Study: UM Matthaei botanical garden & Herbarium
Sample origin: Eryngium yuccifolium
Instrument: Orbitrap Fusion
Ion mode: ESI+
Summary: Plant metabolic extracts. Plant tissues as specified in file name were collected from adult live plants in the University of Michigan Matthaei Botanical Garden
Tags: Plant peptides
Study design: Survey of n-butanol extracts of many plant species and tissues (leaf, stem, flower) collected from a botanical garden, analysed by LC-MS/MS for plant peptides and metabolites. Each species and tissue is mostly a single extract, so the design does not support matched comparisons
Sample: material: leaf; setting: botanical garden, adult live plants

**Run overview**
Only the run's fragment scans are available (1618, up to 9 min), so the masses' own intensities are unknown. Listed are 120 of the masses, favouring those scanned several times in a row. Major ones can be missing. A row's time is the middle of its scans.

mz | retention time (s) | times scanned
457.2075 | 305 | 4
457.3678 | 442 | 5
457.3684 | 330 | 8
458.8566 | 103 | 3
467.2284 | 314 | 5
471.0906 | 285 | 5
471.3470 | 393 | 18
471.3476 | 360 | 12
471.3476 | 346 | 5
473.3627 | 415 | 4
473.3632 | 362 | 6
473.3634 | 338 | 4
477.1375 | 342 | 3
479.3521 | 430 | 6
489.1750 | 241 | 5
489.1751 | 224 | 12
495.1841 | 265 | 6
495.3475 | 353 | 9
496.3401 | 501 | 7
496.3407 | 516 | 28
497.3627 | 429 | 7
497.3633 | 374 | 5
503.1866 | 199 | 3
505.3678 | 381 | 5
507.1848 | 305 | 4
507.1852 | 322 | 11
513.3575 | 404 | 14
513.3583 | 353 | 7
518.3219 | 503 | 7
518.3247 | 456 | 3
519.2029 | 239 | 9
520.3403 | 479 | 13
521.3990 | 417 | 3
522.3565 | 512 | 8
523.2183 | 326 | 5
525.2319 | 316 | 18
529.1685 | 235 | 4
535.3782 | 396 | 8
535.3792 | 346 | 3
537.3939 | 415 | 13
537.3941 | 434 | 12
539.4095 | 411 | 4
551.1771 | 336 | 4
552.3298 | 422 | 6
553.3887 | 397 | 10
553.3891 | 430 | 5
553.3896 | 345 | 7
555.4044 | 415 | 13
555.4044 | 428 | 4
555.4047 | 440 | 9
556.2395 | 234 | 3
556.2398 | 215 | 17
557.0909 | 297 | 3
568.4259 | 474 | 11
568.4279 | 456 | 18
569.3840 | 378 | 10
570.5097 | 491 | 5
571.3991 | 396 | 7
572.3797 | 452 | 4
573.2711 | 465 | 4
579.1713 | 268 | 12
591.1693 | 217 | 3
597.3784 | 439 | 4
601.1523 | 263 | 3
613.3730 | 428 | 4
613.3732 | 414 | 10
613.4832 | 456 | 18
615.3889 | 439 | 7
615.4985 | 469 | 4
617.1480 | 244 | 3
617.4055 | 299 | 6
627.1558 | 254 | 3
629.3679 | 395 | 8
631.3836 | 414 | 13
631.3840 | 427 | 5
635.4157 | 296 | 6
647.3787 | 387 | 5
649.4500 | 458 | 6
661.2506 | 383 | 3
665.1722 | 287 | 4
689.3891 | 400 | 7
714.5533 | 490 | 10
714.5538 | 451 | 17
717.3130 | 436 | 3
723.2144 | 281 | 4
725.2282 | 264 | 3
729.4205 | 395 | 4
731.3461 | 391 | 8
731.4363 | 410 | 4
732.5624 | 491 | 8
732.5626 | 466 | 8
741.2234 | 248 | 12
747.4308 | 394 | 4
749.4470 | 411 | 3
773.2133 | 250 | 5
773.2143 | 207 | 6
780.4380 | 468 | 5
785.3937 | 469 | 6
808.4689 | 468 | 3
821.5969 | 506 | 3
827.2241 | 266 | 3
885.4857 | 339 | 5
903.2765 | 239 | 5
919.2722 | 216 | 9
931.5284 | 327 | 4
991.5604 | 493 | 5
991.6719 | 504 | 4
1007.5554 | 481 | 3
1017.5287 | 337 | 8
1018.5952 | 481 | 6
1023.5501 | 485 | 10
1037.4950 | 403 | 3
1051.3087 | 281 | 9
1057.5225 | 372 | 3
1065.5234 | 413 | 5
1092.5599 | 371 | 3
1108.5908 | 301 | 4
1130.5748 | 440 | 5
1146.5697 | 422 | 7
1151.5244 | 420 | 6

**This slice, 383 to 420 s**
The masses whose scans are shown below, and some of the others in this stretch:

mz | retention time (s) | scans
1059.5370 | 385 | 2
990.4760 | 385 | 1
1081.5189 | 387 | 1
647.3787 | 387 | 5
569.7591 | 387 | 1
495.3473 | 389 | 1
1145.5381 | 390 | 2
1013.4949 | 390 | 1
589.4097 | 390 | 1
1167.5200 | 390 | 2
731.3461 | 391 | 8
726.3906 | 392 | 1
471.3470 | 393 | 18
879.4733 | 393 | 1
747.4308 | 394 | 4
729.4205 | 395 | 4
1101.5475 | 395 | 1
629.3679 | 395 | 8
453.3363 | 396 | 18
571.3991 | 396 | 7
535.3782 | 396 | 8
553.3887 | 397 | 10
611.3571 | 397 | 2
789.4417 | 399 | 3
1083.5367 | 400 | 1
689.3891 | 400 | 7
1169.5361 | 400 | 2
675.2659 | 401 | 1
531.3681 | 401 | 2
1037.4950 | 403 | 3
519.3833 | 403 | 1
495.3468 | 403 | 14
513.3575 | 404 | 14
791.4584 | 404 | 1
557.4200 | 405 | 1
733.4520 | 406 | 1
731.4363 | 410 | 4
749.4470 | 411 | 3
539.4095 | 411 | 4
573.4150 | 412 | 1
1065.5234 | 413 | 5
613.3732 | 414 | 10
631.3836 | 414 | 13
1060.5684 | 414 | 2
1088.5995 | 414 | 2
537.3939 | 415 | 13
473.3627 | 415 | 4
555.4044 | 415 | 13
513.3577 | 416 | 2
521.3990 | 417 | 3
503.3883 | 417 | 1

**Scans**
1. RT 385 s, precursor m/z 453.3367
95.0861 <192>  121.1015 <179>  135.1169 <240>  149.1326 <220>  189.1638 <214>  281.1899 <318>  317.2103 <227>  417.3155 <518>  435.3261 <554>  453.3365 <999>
Composition C30H45O3+; not identified further.
Annotated peaks: 453.3365 = precursor; 435.3261 = C30H43O2+; 417.3155 = C30H41O+; 281.1899 = C20H25O+; 189.1638 = C14H21+; 149.1326 = C11H17+; 135.1169 = C10H15+; 121.1015 = C9H13+; 95.0861 = C7H11+

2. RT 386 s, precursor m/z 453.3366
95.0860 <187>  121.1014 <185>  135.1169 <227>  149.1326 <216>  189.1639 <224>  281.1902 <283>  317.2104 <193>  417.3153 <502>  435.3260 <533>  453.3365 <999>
Composition C30H45O3+; not identified further.
Annotated peaks: 453.3365 = precursor; 435.3260 = C30H43O2+; 417.3153 = C30H41O+; 281.1902 = C20H25O+; 189.1639 = C14H21+; 149.1326 = C11H17+; 135.1169 = C10H15+; 121.1014 = C9H13+; 95.0860 = C7H11+

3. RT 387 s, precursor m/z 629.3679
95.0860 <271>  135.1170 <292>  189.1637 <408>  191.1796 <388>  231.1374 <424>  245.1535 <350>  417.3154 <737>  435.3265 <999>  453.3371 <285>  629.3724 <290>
Composition C36H53O9+; not identified further.
Annotated peaks: 629.3724 = precursor; 453.3371 = C30H45O3+; 435.3265 = C30H43O2+; 417.3154 = C30H41O+; 245.1535 = C16H21O2+; 191.1796 = C14H23+; 189.1637 = C14H21+; 135.1170 = C10H15+; 95.0860 = C7H11+

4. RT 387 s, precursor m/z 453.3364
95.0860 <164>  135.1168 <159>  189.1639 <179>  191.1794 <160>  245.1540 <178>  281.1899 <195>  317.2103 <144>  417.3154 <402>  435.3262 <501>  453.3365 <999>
Composition C30H45O3+; not identified further.
Annotated peaks: 453.3365 = precursor; 435.3262 = C30H43O2+; 417.3154 = C30H41O+; 281.1899 = C20H25O+; 245.1540 = C16H21O2+; 191.1794 = C14H23+; 189.1639 = C14H21+; 135.1168 = C10H15+; 95.0860 = C7H11+

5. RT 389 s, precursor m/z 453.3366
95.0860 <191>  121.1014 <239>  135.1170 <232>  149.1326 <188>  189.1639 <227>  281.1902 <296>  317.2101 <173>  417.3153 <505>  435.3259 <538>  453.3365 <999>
Composition C30H45O3+; not identified further.
Annotated peaks: 453.3365 = precursor; 435.3259 = C30H43O2+; 417.3153 = C30H41O+; 281.1902 = C20H25O+; 189.1639 = C14H21+; 149.1326 = C11H17+; 135.1170 = C10H15+; 121.1014 = C9H13+; 95.0860 = C7H11+

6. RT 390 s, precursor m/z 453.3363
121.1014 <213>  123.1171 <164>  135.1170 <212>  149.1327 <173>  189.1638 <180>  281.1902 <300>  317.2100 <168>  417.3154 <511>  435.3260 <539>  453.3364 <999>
Composition C30H45O3+; not identified further.
Annotated peaks: 453.3364 = precursor; 435.3260 = C30H43O2+; 417.3154 = C30H41O+; 281.1902 = C20H25O+; 189.1638 = C14H21+; 149.1327 = C11H17+; 135.1170 = C10H15+; 123.1171 = C9H15+; 121.1014 = C9H13+

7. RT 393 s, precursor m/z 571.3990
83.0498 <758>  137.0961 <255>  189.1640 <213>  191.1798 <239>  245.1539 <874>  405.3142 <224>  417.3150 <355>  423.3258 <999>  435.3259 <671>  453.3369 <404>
Ion C35H55O6+, likely [M+H]+ of C35H54O6; structure open. Class: Prenol lipids.
Annotated peaks: 453.3369 = C30H45O3+; 435.3259 = C30H43O2+; 423.3258 = C29H43O2+; 245.1539 = C16H21O2+; 191.1798 = C14H23+; 189.1640 = C14H21+; 137.0961 = C9H13O+; 83.0498 = C5H7O+

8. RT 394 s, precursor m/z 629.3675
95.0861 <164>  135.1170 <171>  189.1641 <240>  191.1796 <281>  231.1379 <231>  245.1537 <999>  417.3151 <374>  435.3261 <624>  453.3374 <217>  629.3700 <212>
Composition C36H53O9+; not identified further.
Annotated peaks: 629.3700 = precursor; 453.3374 = C30H45O3+; 435.3261 = C30H43O2+; 417.3151 = C30H41O+; 245.1537 = C16H21O2+; 231.1379 = C15H19O2+; 191.1796 = C14H23+; 189.1641 = C14H21+; 135.1170 = C10H15+; 95.0861 = C7H11+

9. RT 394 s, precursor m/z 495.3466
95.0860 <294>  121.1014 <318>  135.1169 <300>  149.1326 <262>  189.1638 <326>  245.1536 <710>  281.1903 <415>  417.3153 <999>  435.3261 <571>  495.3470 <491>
Composition C32H47O4+; not identified further.
Annotated peaks: 495.3470 = precursor; 435.3261 = C30H43O2+; 417.3153 = C30H41O+; 281.1903 = C20H25O+; 245.1536 = C16H21O2+; 189.1638 = C14H21+; 149.1326 = C11H17+; 135.1169 = C10H15+; 121.1014 = C9H13+; 95.0860 = C7H11+

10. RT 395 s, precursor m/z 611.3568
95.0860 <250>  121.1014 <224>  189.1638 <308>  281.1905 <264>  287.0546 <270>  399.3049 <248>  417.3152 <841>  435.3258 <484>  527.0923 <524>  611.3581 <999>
Best ion formula, uncertain: C36H51O8+.
Annotated peaks: 611.3581 = precursor; 435.3258 = C30H43O2+; 417.3152 = C30H41O+; 399.3049 = C30H39+; 281.1905 = C20H25O+; 189.1638 = C14H21+; 121.1014 = C9H13+; 95.0860 = C7H11+

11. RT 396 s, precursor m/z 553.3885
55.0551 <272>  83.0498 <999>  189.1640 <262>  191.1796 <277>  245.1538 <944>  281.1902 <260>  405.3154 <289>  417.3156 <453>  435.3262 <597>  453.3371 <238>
Comes out with scan 7, and together they fit one molecule, C35H54O6, as [M+H]+ there and [M+H-H2O]+ here. The ion is then C35H53O5+.
Annotated peaks: 453.3371 = C30H45O3+; 435.3262 = C30H43O2+; 417.3156 = C30H41O+; 405.3154 = C29H41O+; 281.1902 = C20H25O+; 245.1538 = C16H21O2+; 191.1796 = C14H23+; 189.1640 = C14H21+; 83.0498 = C5H7O+; 55.0551 = C4H7+

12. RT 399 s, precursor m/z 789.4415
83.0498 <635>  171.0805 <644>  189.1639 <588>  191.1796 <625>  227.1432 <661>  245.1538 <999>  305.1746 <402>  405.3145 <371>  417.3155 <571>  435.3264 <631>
Ion C43H65O13+, likely [M+H]+ of C43H64O13; structure open.
Annotated peaks: 435.3264 = C30H43O2+; 417.3155 = C30H41O+; 305.1746 = C18H25O4+; 245.1538 = C16H21O2+; 227.1432 = C16H19O+; 191.1796 = C14H23+; 189.1639 = C14H21+; 171.0805 = C12H11O+; 83.0498 = C5H7O+

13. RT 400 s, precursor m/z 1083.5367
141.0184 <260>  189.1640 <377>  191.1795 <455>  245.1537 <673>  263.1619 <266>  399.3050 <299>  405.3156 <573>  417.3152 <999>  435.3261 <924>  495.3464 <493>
Best ion formula, uncertain: C54H83O22+. Class: Prenol lipids.
Annotated peaks: 435.3261 = C30H43O2+; 417.3152 = C30H41O+; 405.3156 = C29H41O+; 399.3050 = C30H39+; 245.1537 = C16H21O2+; 191.1795 = C14H23+; 189.1640 = C14H21+; 141.0184 = C6H5O4+

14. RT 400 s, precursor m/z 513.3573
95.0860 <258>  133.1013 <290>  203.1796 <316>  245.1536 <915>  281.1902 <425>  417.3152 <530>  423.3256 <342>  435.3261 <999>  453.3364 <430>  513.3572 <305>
Composition C32H49O5+; not identified further.
Annotated peaks: 513.3572 = precursor; 453.3364 = C30H45O3+; 435.3261 = C30H43O2+; 423.3256 = C29H43O2+; 417.3152 = C30H41O+; 281.1902 = C20H25O+; 245.1536 = C16H21O2+; 203.1796 = C15H23+; 133.1013 = C10H13+; 95.0860 = C7H11+

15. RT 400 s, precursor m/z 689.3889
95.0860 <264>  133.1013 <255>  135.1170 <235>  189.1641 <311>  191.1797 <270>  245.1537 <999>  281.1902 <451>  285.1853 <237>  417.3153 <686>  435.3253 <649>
Composition C38H57O11+; not identified further.
Annotated peaks: 417.3153 = C30H41O+; 285.1853 = C19H25O2+; 281.1902 = C20H25O+; 245.1537 = C16H21O2+; 191.1797 = C14H23+; 189.1641 = C14H21+; 135.1170 = C10H15+; 133.1013 = C10H13+; 95.0860 = C7H11+

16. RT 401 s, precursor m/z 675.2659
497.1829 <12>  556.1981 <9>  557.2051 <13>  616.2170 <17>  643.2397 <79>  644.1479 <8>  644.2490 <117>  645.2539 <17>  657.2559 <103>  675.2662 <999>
Ion C34H43O14+; neutral C34H42O14, RDBE 14; structure open.
Annotated peaks: 675.2662 = precursor; 657.2559 = C34H41O13+; 644.2490 = C33H40O13+•; 643.2397 = C33H39O13+; 616.2170 = C31H36O13+•; 557.2051 = C29H33O11+; 497.1829 = C27H29O9+

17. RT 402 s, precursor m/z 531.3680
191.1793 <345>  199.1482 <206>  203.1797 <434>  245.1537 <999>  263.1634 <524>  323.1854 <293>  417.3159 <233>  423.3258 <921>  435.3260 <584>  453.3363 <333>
Composition C32H51O6+; not identified further.
Annotated peaks: 453.3363 = C30H45O3+; 435.3260 = C30H43O2+; 423.3258 = C29H43O2+; 417.3159 = C30H41O+; 323.1854 = C18H27O5+; 245.1537 = C16H21O2+; 203.1797 = C15H23+; 199.1482 = C15H19+; 191.1793 = C14H23+

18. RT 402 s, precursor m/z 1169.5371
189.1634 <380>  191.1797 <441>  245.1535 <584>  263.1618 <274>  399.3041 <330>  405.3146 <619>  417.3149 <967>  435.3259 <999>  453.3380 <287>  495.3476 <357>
No formula scored well. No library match.

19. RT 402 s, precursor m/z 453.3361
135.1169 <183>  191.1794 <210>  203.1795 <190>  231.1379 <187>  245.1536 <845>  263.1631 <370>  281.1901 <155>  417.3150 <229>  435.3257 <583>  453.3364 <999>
Composition C30H45O3+; not identified further.
Annotated peaks: 453.3364 = precursor; 435.3257 = C30H43O2+; 417.3150 = C30H41O+; 281.1901 = C20H25O+; 245.1536 = C16H21O2+; 231.1379 = C15H19O2+; 203.1795 = C15H23+; 191.1794 = C14H23+; 135.1169 = C10H15+

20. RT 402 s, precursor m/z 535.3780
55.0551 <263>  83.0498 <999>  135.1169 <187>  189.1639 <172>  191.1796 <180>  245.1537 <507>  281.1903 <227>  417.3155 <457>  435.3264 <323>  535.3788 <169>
Comes out with scan 7, and the two masses fit one molecule, C35H54O6, as [M+H]+ there and [M+H-2H2O]+ here. The ion is then C35H51O4+.
Annotated peaks: 535.3788 = precursor; 435.3264 = C30H43O2+; 417.3155 = C30H41O+; 281.1903 = C20H25O+; 245.1537 = C16H21O2+; 191.1796 = C14H23+; 189.1639 = C14H21+; 135.1169 = C10H15+; 83.0498 = C5H7O+; 55.0551 = C4H7+

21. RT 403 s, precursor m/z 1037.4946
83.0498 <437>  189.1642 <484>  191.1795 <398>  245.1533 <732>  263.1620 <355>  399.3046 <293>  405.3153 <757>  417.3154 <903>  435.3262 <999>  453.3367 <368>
Ion C50H78NaO21+, likely [M+Na]+ of C50H78O21; structure open. Class: Prenol lipids. This ion alone may not settle the call.
Annotated peaks: 263.1620 = C14H24NaO3+; 191.1795 = C14H23+; 189.1642 = C14H21+; 83.0498 = C5H7O+

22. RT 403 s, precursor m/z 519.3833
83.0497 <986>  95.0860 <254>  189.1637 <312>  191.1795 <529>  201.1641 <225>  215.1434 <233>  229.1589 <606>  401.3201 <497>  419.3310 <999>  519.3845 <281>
Best ion formula, uncertain: C35H51O3+.
Annotated peaks: 519.3845 = precursor; 419.3310 = C30H43O+; 401.3201 = C30H41+; 229.1589 = C16H21O+; 215.1434 = C15H19O+; 201.1641 = C15H21+; 191.1795 = C14H23+; 189.1637 = C14H21+; 95.0860 = C7H11+; 83.0497 = C5H7O+

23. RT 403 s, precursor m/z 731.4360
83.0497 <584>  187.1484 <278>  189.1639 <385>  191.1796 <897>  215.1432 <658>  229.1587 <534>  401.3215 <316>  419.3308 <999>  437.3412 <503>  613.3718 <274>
Ion C41H63O11+, likely [M+H]+ of C41H62O11; structure open.
Annotated peaks: 437.3412 = C30H45O2+; 419.3308 = C30H43O+; 401.3215 = C30H41+; 229.1587 = C16H21O+; 215.1432 = C15H19O+; 191.1796 = C14H23+; 189.1639 = C14H21+; 187.1484 = C14H19+; 83.0497 = C5H7O+

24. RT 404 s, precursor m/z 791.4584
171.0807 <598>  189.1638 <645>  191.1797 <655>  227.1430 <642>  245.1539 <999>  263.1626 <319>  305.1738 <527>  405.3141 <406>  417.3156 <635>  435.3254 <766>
Best ion formula, uncertain: C43H67O13+.
Annotated peaks: 417.3156 = C30H41O+; 245.1539 = C16H21O2+; 227.1430 = C16H19O+; 191.1797 = C14H23+; 189.1638 = C14H21+; 171.0807 = C12H11O+

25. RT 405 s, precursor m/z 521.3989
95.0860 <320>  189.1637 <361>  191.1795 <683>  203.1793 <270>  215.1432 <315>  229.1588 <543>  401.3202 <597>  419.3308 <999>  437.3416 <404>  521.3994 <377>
Ion C35H53O3+, likely [M+H-2H2O]+ of C35H56O5; structure open. Class: Prenol lipids.
Annotated peaks: 521.3994 = precursor; 437.3416 = C30H45O2+; 419.3308 = C30H43O+; 401.3202 = C30H41+; 229.1588 = C16H21O+; 215.1432 = C15H19O+; 203.1793 = C15H23+; 191.1795 = C14H23+; 189.1637 = C14H21+; 95.0860 = C7H11+
Candidates for C35H56O5 [M+H-2H2O]+, with the chance of each: 0.31 CCC(C)C(=O)OC1CC(C)(C)CC2C3=CCC4C5(C)CCC(O)C(C)(C)C5CCC4(C)C3(C)CC(O)C12C=O; 0.69 none of these

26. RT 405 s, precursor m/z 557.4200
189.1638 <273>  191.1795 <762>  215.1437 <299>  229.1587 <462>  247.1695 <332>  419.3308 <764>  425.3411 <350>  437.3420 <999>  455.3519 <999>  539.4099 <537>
Ion C35H57O5+, likely [M+H]+ of C35H56O5; structure open.
Annotated peaks: 539.4099 = C35H55O4+; 455.3519 = C30H47O3+; 437.3420 = C30H45O2+; 425.3411 = C29H45O2+; 247.1695 = C16H23O2+; 229.1587 = C16H21O+; 215.1437 = C15H19O+; 191.1795 = C14H23+; 189.1638 = C14H21+
Candidates for C35H56O5 [M+H]+, with the chance of each: 0.11 CCC(C)C(=O)OC1CC(C)(C)CC2C3=CCC4C5(C)CCC(O)C(C)(C)C5CCC4(C)C3(C)CC(=O)C12CO (in silico); 0.04 CC(C)CC(=O)OC1CC(C)(C)CC2C3=CCC4C5(C)CCC(O)C(C)(C)C5CCC4(C)C3(C)CC(=O)C12CO (in silico); 0.85 none of these

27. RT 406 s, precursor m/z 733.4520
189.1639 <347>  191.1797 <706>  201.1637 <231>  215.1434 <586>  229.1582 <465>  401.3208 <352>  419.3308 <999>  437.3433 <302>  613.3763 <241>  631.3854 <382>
Best ion formula, uncertain: C41H65O11+.
Annotated peaks: 631.3854 = C36H55O9+; 613.3763 = C36H53O8+; 437.3433 = C30H45O2+; 419.3308 = C30H43O+; 401.3208 = C30H41+; 215.1434 = C15H19O+; 201.1637 = C15H21+; 191.1797 = C14H23+; 189.1639 = C14H21+

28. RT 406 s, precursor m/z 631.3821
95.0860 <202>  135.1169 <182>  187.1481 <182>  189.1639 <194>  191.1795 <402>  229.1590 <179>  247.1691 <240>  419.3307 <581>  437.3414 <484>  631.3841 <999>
Composition C36H55O9+; not identified further.
Annotated peaks: 631.3841 = precursor; 437.3414 = C30H45O2+; 419.3307 = C30H43O+; 247.1691 = C16H23O2+; 229.1590 = C16H21O+; 191.1795 = C14H23+; 189.1639 = C14H21+; 187.1481 = C14H19+; 135.1169 = C10H15+; 95.0860 = C7H11+

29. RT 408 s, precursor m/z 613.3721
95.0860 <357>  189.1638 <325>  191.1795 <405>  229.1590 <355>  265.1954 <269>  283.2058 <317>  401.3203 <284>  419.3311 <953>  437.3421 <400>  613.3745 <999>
Composition C36H53O8+; not identified further.
Annotated peaks: 613.3745 = precursor; 437.3421 = C30H45O2+; 419.3311 = C30H43O+; 401.3203 = C30H41+; 283.2058 = C20H27O+; 265.1954 = C20H25+; 229.1590 = C16H21O+; 191.1795 = C14H23+; 189.1638 = C14H21+; 95.0860 = C7H11+

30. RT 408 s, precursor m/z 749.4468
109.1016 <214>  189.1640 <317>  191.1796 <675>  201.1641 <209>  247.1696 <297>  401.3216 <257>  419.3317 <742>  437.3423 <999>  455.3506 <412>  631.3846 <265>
Ion C41H65O12+, likely [M+H]+ of C41H64O12; structure open.
Annotated peaks: 631.3846 = C36H55O9+; 437.3423 = C30H45O2+; 419.3317 = C30H43O+; 401.3216 = C30H41+; 247.1696 = C16H23O2+; 201.1641 = C15H21+; 191.1796 = C14H23+; 189.1640 = C14H21+; 109.1016 = C8H13+

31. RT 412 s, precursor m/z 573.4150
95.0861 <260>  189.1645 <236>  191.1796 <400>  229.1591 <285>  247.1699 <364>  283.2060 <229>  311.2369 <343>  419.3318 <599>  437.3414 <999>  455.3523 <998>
Ion C35H57O6+, likely [M+H]+ of C35H56O6; structure open. Class: Prenol lipids.
Annotated peaks: 455.3523 = C30H47O3+; 437.3414 = C30H45O2+; 311.2369 = C22H31O+; 283.2060 = C20H27O+; 247.1699 = C16H23O2+; 229.1591 = C16H21O+; 191.1796 = C14H23+; 189.1645 = C14H21+; 95.0861 = C7H11+
Candidates for C35H56O6 [M+H]+, with the chance of each: 0.05 22-Angeloylbarringtogenol C, CC=C(C)C(=O)OC1C(O)C(C)(C)CC2C3=CCC4C5(C)CCC(O)C(C)(C)C5CCC4(C)C3(C)CC(O)C21CO; 0.05 CC=C(C)C(=O)OCC12C(O)CC(C)(C)CC1C1=CCC3C4(C)CCC(O)C(C)(C)C4CCC3(C)C1(C)C(O)C2O; 0.90 none of these

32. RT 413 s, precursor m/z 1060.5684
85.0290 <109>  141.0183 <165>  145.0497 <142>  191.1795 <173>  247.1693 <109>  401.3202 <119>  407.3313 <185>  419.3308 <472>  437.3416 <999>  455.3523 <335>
[M+NH4]+ of C52H82O21; a weak lead is CC=C(C)C(=O)OC1CC(C)(C)CC2C3=CCC4C5(C)CCC(OC6OC(C(=O)O)C(O)C(OC7OCC(O)C(O)C7O)C6OC6OC(CO)C(O)C(O)C6O)C(C)(C)C5CCC4(C)C3(C)C(O)C(O)C12CO or something close to it.
Annotated peaks: 455.3523 = C30H47O3+; 437.3416 = C30H45O2+; 419.3308 = C30H43O+; 407.3313 = C29H43O+; 401.3202 = C30H41+; 247.1693 = C16H23O2+; 191.1795 = C14H23+; 145.0497 = C6H9O4+; 141.0183 = C6H5O4+; 85.0290 = C4H5O2+

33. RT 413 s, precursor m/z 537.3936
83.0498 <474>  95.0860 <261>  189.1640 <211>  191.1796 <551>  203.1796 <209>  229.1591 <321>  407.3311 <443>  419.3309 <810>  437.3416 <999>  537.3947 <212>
Appears at about the same time as scan 31, and together they fit one molecule, C35H56O6, as [M+H]+ there and [M+H-2H2O]+ here. [M+H-2H2O]+ of C35H56O6; a weak lead is CC=C(C)C(=O)OC1CC2(C)C(=CCC3C4(C)CCC(O)C(C)(C)C4CCC32C)C2CC(C)(C)C(O)C(O)C12CO or something close to it.
Annotated peaks: 537.3947 = precursor; 437.3416 = C30H45O2+; 419.3309 = C30H43O+; 407.3311 = C29H43O+; 229.1591 = C16H21O+; 203.1796 = C15H23+; 191.1796 = C14H23+; 189.1640 = C14H21+; 95.0860 = C7H11+; 83.0498 = C5H7O+

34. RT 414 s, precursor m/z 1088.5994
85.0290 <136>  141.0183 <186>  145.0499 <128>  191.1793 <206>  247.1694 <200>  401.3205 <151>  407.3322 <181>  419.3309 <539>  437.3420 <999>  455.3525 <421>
Ion C54H90NO21+, likely [M+NH4]+ of C54H86O21; structure open.
Annotated peaks: 455.3525 = C30H47O3+; 437.3420 = C30H45O2+; 419.3309 = C30H43O+; 407.3322 = C29H43O+; 401.3205 = C30H41+; 247.1694 = C16H23O2+; 191.1793 = C14H23+; 145.0499 = C6H9O4+; 141.0183 = C6H5O4+; 85.0290 = C4H5O2+

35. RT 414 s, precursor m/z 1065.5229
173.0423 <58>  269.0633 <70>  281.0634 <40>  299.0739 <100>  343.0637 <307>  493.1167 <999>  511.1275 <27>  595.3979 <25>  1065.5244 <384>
Elutes with scan 32, and the two masses fit one molecule, C52H82O21, as [M+NH4]+ there and [M+Na]+ here. The ion is then C52H82NaO21+.
Annotated peaks: 1065.5244 = precursor; 493.1167 = C17H26NaO15+; 343.0637 = C12H16NaO10+; 299.0739 = C11H16NaO8+; 281.0634 = C11H14NaO7+; 269.0633 = C10H14NaO7+; 173.0423 = C5H10NaO5+
Candidates for C52H82O21 [M+Na]+, with the chance of each: 0.14 CC=C(C)C(=O)OC1CC(C)(C)CC2C3=CCC4C5(C)CCC(OC6OC(C(=O)O)C(O)C(OC7OCC(O)C(O)C7O)C6OC6OC(CO)C(O)C(O)C6O)C(C)(C)C5CCC4(C)C3(C)C(O)C(O)C12CO; 0.86 none of these

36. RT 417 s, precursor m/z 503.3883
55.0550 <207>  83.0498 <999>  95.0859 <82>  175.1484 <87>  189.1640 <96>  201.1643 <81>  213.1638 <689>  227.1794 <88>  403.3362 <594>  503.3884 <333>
Composition C35H51O2+; not identified further. This ion alone may not settle the call.
Annotated peaks: 503.3884 = precursor; 403.3362 = C30H43+; 227.1794 = C17H23+; 213.1638 = C16H21+; 201.1643 = C15H21+; 189.1640 = C14H21+; 175.1484 = C13H19+; 95.0859 = C7H11+; 83.0498 = C5H7O+; 55.0550 = C4H7+

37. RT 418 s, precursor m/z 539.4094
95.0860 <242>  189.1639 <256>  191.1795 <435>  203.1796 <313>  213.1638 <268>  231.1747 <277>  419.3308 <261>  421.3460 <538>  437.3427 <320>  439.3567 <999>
Composition C35H55O4+; not identified further. Class: Prenol lipids.
Annotated peaks: 437.3427 = C30H45O2+; 419.3308 = C30H43O+; 231.1747 = C16H23O+; 213.1638 = C16H21+; 203.1796 = C15H23+; 191.1795 = C14H23+; 189.1639 = C14H21+; 95.0860 = C7H11+

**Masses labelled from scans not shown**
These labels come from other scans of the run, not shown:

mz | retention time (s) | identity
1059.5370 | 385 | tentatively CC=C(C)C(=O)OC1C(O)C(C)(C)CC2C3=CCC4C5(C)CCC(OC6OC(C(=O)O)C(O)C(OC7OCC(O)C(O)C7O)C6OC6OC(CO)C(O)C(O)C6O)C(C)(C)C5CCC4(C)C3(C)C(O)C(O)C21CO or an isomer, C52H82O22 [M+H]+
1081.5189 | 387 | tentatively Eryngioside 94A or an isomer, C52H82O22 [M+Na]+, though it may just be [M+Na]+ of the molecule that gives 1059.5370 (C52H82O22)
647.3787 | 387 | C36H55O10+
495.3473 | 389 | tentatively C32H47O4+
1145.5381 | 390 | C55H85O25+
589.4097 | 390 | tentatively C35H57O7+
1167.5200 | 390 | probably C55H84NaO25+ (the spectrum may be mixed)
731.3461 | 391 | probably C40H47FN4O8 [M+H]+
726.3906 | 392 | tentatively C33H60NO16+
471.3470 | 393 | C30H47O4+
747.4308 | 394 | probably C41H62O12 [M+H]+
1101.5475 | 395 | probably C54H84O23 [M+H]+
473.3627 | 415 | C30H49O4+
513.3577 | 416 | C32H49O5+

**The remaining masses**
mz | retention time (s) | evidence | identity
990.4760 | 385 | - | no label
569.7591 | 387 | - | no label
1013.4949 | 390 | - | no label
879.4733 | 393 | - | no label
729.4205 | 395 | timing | probably [M+H-H2O]+ of the molecule that gives 747.4308 (C41H62O12)
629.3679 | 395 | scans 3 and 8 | C36H53O9+
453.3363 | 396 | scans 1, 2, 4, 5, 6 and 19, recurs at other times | C30H45O3+ (perhaps background, or a peak's tail)
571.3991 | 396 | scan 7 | probably C35H54O6 [M+H]+
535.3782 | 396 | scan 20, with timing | probably [M+H-2H2O]+ of the molecule that gives 571.3991 (C35H54O6)
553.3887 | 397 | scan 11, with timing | probably [M+H-H2O]+ of the molecule that gives 571.3991 (C35H54O6)
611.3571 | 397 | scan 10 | tentatively C36H51O8+
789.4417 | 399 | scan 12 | probably C43H64O13 [M+H]+
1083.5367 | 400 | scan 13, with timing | probably [M+H-H2O]+ of the molecule that gives 1101.5475 (C54H84O23)
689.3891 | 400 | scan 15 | C38H57O11+
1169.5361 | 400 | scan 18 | no label
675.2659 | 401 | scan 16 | C34H43O14+
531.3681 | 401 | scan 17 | C32H51O6+
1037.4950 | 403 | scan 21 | probably C50H78O21 [M+Na]+
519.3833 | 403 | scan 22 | tentatively C35H51O3+
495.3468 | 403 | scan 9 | C32H47O4+
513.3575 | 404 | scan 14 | C32H49O5+
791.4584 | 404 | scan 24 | tentatively C43H67O13+
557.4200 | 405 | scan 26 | probably C35H56O5 [M+H]+
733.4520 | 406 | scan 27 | tentatively C41H65O11+
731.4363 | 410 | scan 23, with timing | probably [M+H-H2O]+ of the molecule that gives 749.4470 (C41H64O12)
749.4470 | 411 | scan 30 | probably C41H64O12 [M+H]+
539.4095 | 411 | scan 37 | C35H55O4+
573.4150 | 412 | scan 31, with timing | probably [M+H]+ of the molecule that gives 537.3939 (C35H56O6)
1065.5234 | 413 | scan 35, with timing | probably [M+Na]+ of the molecule that gives 1060.5684 (C52H82O21)
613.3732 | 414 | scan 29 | C36H53O8+
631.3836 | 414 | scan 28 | C36H55O9+
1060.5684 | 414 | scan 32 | tentatively CC=C(C)C(=O)OC1CC(C)(C)CC2C3=CCC4C5(C)CCC(OC6OC(C(=O)O)C(O)C(OC7OCC(O)C(O)C7O)C6OC6OC(CO)C(O)C(O)C6O)C(C)(C)C5CCC4(C)C3(C)C(O)C(O)C12CO or an isomer, C52H82O21 [M+NH4]+
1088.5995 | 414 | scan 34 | probably C54H86O21 [M+NH4]+
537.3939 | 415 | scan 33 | tentatively CC=C(C)C(=O)OC1CC2(C)C(=CCC3C4(C)CCC(O)C(C)(C)C4CCC32C)C2CC(C)(C)C(O)C(O)C12CO or an isomer, C35H56O6 [M+H-2H2O]+
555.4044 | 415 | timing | probably [M+H-H2O]+ of the molecule that gives 537.3939 (C35H56O6)
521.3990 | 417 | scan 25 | probably C35H56O5 [M+H-2H2O]+
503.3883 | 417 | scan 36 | probably C35H51O2+

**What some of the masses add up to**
- At 394 s, 2 masses probably come from one molecule, C41H62O12: 747.4308 [M+H]+ and 729.4205 [M+H-H2O]+.
- At 395 s, 2 masses probably come from one molecule, C54H84O23: 1101.5475 [M+H]+ and 1083.5367 [M+H-H2O]+.
- At 396 s, 3 masses probably come from one molecule, C35H54O6: 571.3991 [M+H]+, 553.3887 [M+H-H2O]+ and 535.3782 [M+H-2H2O]+.
- At 411 s, 2 masses probably come from one molecule, C41H64O12: 749.4470 [M+H]+ and 731.4363 [M+H-H2O]+.
- At 414 s, 2 masses probably come from one molecule, tentatively CC=C(C)C(=O)OC1CC(C)(C)CC2C3=CCC4C5(C)CCC(OC6OC(C(=O)O)C(O)C(OC7OCC(O)C(O)C7O)C6OC6OC(CO)C(O)C(O)C6O)C(C)(C)C5CCC4(C)C3(C)C(O)C(O)C12CO or an isomer (C52H82O21): 1060.5684 [M+NH4]+ and 1065.5234 [M+Na]+.
- At 415 s, 3 masses probably come from one molecule, tentatively CC=C(C)C(=O)OC1CC2(C)C(=CCC3C4(C)CCC(O)C(C)(C)C4CCC32C)C2CC(C)(C)C(O)C(O)C12CO or an isomer (C35H56O6): 537.3939 [M+H-2H2O]+, 573.4150 [M+H]+ and 555.4044 [M+H-H2O]+.